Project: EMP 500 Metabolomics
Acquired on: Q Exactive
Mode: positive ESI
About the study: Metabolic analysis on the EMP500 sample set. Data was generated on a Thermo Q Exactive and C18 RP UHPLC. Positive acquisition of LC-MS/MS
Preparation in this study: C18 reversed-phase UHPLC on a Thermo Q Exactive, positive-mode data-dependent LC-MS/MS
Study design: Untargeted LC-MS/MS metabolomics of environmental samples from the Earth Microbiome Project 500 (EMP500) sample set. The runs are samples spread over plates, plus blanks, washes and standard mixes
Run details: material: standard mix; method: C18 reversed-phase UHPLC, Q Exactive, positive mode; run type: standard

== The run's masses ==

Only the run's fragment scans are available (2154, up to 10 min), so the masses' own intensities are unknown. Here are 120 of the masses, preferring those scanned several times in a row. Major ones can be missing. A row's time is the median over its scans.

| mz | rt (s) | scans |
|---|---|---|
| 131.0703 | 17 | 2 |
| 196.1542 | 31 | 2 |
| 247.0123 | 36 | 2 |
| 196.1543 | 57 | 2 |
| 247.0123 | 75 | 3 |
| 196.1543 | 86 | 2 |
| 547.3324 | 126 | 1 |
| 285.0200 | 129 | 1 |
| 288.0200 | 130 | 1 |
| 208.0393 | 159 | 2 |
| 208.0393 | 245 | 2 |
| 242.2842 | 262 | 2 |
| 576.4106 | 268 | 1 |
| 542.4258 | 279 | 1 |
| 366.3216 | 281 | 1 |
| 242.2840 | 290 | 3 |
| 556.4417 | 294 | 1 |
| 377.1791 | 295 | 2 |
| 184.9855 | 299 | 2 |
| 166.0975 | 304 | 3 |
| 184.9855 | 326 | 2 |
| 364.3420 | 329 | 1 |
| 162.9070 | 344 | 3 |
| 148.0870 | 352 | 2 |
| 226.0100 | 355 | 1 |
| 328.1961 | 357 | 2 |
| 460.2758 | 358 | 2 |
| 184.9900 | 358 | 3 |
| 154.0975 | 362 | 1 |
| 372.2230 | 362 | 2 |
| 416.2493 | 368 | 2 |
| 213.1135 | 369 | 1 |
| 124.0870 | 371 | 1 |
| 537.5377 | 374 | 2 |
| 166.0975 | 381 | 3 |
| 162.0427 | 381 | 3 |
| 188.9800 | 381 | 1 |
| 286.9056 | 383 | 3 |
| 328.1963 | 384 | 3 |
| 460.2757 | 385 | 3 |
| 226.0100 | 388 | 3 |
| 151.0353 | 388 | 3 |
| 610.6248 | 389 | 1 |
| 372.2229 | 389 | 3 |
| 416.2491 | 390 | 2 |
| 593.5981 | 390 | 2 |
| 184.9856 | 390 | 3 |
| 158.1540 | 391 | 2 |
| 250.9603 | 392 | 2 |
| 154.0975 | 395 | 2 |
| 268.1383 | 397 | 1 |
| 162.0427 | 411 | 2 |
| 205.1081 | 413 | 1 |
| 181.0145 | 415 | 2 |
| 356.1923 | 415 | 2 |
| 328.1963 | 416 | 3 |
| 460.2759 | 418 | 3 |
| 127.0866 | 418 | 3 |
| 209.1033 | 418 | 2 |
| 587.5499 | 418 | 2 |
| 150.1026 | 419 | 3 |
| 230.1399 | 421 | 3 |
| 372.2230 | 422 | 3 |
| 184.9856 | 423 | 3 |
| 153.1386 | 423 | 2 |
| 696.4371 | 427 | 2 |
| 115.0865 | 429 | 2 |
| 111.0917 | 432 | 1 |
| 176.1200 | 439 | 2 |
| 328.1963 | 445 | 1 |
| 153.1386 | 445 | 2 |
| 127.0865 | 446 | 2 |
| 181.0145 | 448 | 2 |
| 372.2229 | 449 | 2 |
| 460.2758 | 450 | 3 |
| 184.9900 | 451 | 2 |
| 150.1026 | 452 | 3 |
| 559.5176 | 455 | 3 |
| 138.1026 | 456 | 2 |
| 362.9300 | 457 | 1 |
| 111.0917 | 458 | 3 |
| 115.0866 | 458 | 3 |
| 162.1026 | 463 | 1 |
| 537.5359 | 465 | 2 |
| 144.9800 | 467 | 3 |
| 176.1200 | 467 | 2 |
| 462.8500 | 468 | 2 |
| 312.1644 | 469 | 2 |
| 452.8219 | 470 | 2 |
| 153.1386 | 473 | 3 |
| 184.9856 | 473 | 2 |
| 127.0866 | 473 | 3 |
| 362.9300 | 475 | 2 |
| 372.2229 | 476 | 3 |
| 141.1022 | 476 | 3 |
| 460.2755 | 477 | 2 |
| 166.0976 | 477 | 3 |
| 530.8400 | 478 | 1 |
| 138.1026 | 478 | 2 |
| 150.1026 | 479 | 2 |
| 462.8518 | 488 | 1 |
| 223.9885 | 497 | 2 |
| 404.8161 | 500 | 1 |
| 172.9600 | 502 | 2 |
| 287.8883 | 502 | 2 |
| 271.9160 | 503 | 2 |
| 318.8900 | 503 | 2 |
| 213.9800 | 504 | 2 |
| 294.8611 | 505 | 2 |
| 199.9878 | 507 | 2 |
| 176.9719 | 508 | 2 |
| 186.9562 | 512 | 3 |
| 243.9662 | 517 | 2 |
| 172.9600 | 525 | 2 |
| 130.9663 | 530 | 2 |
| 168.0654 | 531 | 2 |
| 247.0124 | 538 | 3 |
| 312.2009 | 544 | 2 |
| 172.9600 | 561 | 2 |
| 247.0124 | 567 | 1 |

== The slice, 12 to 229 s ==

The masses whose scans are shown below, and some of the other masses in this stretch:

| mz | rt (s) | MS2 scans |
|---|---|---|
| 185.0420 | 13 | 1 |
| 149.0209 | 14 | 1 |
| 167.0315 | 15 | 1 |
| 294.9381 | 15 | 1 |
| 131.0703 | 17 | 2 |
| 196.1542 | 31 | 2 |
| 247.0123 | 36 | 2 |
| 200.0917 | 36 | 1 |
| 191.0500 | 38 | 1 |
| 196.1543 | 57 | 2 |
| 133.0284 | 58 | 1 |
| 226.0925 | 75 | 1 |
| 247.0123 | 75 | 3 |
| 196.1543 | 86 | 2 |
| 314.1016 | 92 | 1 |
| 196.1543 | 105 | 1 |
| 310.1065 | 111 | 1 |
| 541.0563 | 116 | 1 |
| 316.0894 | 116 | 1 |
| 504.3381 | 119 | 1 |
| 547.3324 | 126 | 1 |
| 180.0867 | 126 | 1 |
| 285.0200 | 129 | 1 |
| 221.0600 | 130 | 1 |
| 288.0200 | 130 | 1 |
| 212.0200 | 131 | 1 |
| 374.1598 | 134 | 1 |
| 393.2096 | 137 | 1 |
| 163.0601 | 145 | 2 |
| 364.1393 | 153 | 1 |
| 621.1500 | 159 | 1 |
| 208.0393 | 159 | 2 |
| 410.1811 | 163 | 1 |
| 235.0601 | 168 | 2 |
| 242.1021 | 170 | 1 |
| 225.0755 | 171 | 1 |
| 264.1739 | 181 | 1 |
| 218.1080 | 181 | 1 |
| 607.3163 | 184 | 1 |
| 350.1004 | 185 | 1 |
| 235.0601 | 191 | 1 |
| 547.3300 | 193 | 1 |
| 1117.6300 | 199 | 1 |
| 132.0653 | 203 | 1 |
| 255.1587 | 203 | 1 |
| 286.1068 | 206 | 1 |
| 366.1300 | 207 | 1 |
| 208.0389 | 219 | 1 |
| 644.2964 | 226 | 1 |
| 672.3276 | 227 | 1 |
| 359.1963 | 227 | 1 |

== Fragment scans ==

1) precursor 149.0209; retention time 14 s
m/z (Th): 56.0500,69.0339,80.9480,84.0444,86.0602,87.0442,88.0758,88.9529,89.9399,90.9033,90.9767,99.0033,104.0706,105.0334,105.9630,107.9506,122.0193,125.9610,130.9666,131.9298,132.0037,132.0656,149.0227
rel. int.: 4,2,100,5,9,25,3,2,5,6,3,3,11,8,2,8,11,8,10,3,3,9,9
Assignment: Ion formula C6H6NaO3+; adduct and structure open. This ion alone may not settle the call. Some main peaks are unassigned, so the spectrum may be mixed.

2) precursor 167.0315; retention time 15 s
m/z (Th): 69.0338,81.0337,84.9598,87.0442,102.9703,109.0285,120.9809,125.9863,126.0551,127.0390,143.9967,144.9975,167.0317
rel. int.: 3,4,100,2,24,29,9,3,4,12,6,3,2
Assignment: Ion formula C6H8NaO4+; adduct and structure open. This ion alone may not settle the call. Some main peaks are unassigned, so the spectrum may be mixed.

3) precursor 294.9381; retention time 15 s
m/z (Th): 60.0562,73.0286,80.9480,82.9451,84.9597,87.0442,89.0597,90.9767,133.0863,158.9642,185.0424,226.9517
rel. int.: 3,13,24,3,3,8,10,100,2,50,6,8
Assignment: Reads as salt cluster ion. Confidence 0.80.

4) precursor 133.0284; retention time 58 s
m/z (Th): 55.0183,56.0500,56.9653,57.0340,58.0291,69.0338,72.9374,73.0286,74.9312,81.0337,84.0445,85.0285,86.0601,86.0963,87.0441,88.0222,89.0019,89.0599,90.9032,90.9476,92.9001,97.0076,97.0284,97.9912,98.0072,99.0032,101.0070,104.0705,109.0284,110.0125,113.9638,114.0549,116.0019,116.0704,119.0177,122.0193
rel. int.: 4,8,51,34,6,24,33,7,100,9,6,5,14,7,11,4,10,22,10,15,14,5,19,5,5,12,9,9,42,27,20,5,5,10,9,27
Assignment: Ion formula probably C8H5O2+. This ion alone may not settle the call. Some main peaks are unassigned, so the spectrum may be mixed.

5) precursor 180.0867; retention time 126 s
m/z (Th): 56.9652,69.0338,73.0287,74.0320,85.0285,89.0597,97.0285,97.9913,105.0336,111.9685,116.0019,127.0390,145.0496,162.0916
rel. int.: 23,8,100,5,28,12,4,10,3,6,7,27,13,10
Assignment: C6H14NO5+; most likely C6H10O5 as [M+NH4]+. No structure assigned. Confidence 0.83.
Annotated peaks: 69.0338: C4H5O+ | 73.0287: C3H5O2+ | 85.0285: C4H5O2+ | 89.0597: C4H9O2+ | 97.0285: C5H5O2+ | 127.0390: C6H7O3+ | 145.0496: C6H9O4+

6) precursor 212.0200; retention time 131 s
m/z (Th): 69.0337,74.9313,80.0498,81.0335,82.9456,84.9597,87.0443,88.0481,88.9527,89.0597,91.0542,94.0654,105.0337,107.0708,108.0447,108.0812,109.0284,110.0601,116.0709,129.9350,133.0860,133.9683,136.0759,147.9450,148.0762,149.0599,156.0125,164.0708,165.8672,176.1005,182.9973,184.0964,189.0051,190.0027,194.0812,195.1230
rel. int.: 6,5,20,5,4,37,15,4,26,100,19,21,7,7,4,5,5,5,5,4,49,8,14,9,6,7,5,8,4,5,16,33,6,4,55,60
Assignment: Low-mass fragments fit 69.0337 C4H5O+.

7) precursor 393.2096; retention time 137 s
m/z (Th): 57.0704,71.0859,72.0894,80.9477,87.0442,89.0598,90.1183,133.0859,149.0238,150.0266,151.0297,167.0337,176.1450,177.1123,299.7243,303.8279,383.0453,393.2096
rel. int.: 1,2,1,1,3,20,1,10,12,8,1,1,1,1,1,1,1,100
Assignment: Likely Octaethylene glycol, OCCOCCOCCOCCOCCOCCOCCOCCO (C16H34O9, [M+Na]+). Confidence 0.77. Class: Organooxygen compounds. This ion alone may not settle the call.
Annotated peaks: 57.0704: C4H9+ | 71.0859: C5H11+ | 87.0442: C4H7O2+ | 89.0598: C4H9O2+ (*CCOCCO) | 149.0238: C8H5O3+ | 167.0337: C8H7O4+ | 177.1123: C8H17O4+ (*CCOCCOCCOCCO) | 393.2096: C16H34NaO9+ precursor

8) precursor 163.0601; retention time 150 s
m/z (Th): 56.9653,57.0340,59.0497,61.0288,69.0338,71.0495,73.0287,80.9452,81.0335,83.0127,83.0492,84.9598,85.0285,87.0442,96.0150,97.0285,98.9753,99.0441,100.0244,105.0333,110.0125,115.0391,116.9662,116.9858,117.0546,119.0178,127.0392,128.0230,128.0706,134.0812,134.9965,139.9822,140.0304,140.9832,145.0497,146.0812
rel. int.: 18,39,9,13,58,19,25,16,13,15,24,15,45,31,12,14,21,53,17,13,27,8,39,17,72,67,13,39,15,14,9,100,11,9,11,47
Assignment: Ion formula C6H11O5+; adduct and structure open.

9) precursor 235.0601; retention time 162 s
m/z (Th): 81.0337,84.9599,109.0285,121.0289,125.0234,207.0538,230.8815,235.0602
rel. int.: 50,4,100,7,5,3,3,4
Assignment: [M+H]+ of C12H10O5; a weak lead is Cirsiumaldehyde, O=Cc1ccc(COCc2ccc(C=O)o2)o1 or something close to it. Confidence 0.59.
Annotated peaks: 81.0337: C5H5O+ | 109.0285: C6H5O2+ | 121.0289: C7H5O2+ | 125.0234: C6H5O3+ | 235.0602: C12H11O5+ precursor
Possible structures for C12H10O5 [M+H]+ (probability): Cirsiumaldehyde, O=Cc1ccc(COCc2ccc(C=O)o2)o1, p=29% | something else, p=71%

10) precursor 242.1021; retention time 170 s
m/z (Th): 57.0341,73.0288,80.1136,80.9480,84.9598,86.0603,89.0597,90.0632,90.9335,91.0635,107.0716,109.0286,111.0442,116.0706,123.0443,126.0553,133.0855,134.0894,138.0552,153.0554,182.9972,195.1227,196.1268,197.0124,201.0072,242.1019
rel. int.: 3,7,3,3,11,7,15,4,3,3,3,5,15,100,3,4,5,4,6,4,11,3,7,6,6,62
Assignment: Ion formula probably C11H16NO5+. Confidence 0.69.
Annotated peaks: 73.0288: C3H5O2+ | 86.0603: C4H8NO+ | 89.0597: C4H9O2+ | 109.0286: C6H5O2+ | 111.0442: C6H7O2+ | 116.0706: C5H10NO2+ | 126.0553: C6H8NO2+ | 138.0552: C7H8NO2+ | 153.0554: C8H9O3+ | 242.1019: C11H16NO5+ precursor

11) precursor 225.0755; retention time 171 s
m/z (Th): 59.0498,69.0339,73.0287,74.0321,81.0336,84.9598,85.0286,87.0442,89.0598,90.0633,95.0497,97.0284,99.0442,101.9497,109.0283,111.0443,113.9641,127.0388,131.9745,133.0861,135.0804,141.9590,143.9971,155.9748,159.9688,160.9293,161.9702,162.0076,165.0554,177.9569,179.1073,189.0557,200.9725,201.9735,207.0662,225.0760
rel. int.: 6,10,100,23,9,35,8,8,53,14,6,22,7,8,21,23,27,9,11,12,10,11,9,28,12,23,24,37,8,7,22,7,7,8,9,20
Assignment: Ion formula C11H13O5+; adduct and structure open.

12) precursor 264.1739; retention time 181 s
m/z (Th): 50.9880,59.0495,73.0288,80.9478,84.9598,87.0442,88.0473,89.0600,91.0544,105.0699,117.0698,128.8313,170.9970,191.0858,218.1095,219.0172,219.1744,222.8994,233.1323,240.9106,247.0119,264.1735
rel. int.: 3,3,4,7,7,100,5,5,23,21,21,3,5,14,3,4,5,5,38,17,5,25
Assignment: Ion formula C19H22N+; adduct and structure open.

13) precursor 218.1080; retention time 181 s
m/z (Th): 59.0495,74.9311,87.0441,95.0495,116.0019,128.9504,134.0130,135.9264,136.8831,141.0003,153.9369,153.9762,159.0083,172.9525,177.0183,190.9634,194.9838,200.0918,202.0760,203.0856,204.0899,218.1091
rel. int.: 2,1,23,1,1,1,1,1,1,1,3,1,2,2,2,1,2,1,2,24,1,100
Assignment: No confident match or formula.

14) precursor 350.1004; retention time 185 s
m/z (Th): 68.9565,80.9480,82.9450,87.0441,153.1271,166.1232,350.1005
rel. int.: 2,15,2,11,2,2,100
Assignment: Low-mass fragments fit 166.1232 C10H16NO+, 87.0441 C4H7O2+.

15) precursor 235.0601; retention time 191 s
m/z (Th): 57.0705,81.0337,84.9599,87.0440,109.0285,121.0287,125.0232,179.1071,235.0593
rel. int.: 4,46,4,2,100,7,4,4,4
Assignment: [M+H]+ of C12H10O5; a weak lead is Cirsiumaldehyde, O=Cc1ccc(COCc2ccc(C=O)o2)o1 or something close to it. Confidence 0.59.
Annotated peaks: 81.0337: C5H5O+ | 109.0285: C6H5O2+ | 121.0287: C7H5O2+ | 235.0593: C12H11O5+ precursor
Possible structures for C12H10O5 [M+H]+ (probability): Cirsiumaldehyde, O=Cc1ccc(COCc2ccc(C=O)o2)o1, p=29% | something else, p=71%

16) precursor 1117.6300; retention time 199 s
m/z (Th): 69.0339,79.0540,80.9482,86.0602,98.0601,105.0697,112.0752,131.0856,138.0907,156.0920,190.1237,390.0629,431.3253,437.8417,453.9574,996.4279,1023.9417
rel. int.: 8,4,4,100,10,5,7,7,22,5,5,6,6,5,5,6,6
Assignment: Low-mass fragments fit 131.0856 C10H11+, 86.0602 C4H8NO+, 69.0339 C4H5O+.

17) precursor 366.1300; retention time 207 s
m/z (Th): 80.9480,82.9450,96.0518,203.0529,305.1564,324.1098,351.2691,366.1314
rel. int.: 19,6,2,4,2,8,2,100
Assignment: Ion formula C19H21NNaO5+; adduct and structure open. This ion alone may not settle the call.

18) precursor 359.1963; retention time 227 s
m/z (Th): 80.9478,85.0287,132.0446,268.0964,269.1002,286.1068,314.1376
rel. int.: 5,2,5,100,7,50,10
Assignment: Ion formula probably C20H27N2O4+. Some main peaks are unassigned, so the spectrum may be mixed.

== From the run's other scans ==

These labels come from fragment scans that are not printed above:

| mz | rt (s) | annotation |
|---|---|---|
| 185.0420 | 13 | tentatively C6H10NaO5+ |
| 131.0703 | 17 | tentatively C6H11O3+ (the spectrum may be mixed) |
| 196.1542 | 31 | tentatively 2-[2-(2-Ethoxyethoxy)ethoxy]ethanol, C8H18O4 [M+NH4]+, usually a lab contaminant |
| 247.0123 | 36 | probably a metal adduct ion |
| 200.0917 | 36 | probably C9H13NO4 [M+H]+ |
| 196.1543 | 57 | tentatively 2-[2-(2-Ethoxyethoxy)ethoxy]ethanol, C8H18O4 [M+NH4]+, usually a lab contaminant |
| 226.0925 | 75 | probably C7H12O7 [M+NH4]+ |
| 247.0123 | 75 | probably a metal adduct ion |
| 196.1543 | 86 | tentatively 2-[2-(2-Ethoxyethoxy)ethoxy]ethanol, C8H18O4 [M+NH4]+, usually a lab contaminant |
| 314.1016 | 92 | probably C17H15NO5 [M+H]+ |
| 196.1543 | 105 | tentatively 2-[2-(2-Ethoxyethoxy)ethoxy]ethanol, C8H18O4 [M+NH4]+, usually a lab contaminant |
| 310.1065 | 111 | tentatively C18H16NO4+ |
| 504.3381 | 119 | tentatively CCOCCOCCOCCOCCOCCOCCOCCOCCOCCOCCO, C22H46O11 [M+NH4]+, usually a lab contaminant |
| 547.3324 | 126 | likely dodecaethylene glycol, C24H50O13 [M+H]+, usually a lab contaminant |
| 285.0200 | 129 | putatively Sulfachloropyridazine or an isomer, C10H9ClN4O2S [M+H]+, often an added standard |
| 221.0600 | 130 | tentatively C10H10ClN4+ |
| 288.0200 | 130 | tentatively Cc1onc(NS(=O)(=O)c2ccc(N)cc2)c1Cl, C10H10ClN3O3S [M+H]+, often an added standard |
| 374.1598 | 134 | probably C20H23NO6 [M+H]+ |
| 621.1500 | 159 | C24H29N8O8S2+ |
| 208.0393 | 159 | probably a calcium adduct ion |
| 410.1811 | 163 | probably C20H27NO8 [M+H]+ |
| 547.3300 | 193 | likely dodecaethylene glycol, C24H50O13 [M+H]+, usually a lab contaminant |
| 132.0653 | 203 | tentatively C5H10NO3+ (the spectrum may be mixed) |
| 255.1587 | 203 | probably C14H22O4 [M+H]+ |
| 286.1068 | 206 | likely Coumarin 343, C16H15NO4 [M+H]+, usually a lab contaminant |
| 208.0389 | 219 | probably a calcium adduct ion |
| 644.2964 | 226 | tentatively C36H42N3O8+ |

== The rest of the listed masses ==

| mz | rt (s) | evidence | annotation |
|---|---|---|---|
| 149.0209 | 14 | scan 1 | probably C6H6NaO3+ (the spectrum may be mixed) |
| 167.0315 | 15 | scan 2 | probably C6H8NaO4+ (the spectrum may be mixed) |
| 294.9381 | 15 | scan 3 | probably a salt cluster ion |
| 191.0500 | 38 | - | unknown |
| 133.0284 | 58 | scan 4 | tentatively C8H5O2+ (the spectrum may be mixed) |
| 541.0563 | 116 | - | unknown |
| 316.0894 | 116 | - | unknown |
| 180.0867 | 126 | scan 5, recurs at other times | probably C6H10O5 [M+NH4]+ (perhaps background, or a peak's tail) |
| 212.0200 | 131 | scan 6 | unknown |
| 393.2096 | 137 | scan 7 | likely Octaethylene glycol, C16H34O9 [M+Na]+, usually a lab contaminant |
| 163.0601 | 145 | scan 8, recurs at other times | probably C6H11O5+ (perhaps background, or a peak's tail) |
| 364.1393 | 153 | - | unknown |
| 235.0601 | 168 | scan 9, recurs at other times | tentatively Cirsiumaldehyde or an isomer, C12H10O5 [M+H]+ (perhaps background, or a peak's tail) |
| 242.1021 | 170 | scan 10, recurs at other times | tentatively C11H16NO5+ (perhaps background, or a peak's tail) |
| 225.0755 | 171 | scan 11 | probably C11H13O5+ |
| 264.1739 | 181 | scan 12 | probably C19H22N+ |
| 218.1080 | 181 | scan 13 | unknown |
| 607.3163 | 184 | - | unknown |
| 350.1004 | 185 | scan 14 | unknown |
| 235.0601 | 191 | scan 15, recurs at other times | tentatively Cirsiumaldehyde or an isomer, C12H10O5 [M+H]+ (perhaps background, or a peak's tail) |
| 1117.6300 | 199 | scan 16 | unknown |
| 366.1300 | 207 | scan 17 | probably C19H21NNaO5+ |
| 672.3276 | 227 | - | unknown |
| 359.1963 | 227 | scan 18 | tentatively C20H27N2O4+ (the spectrum may be mixed) |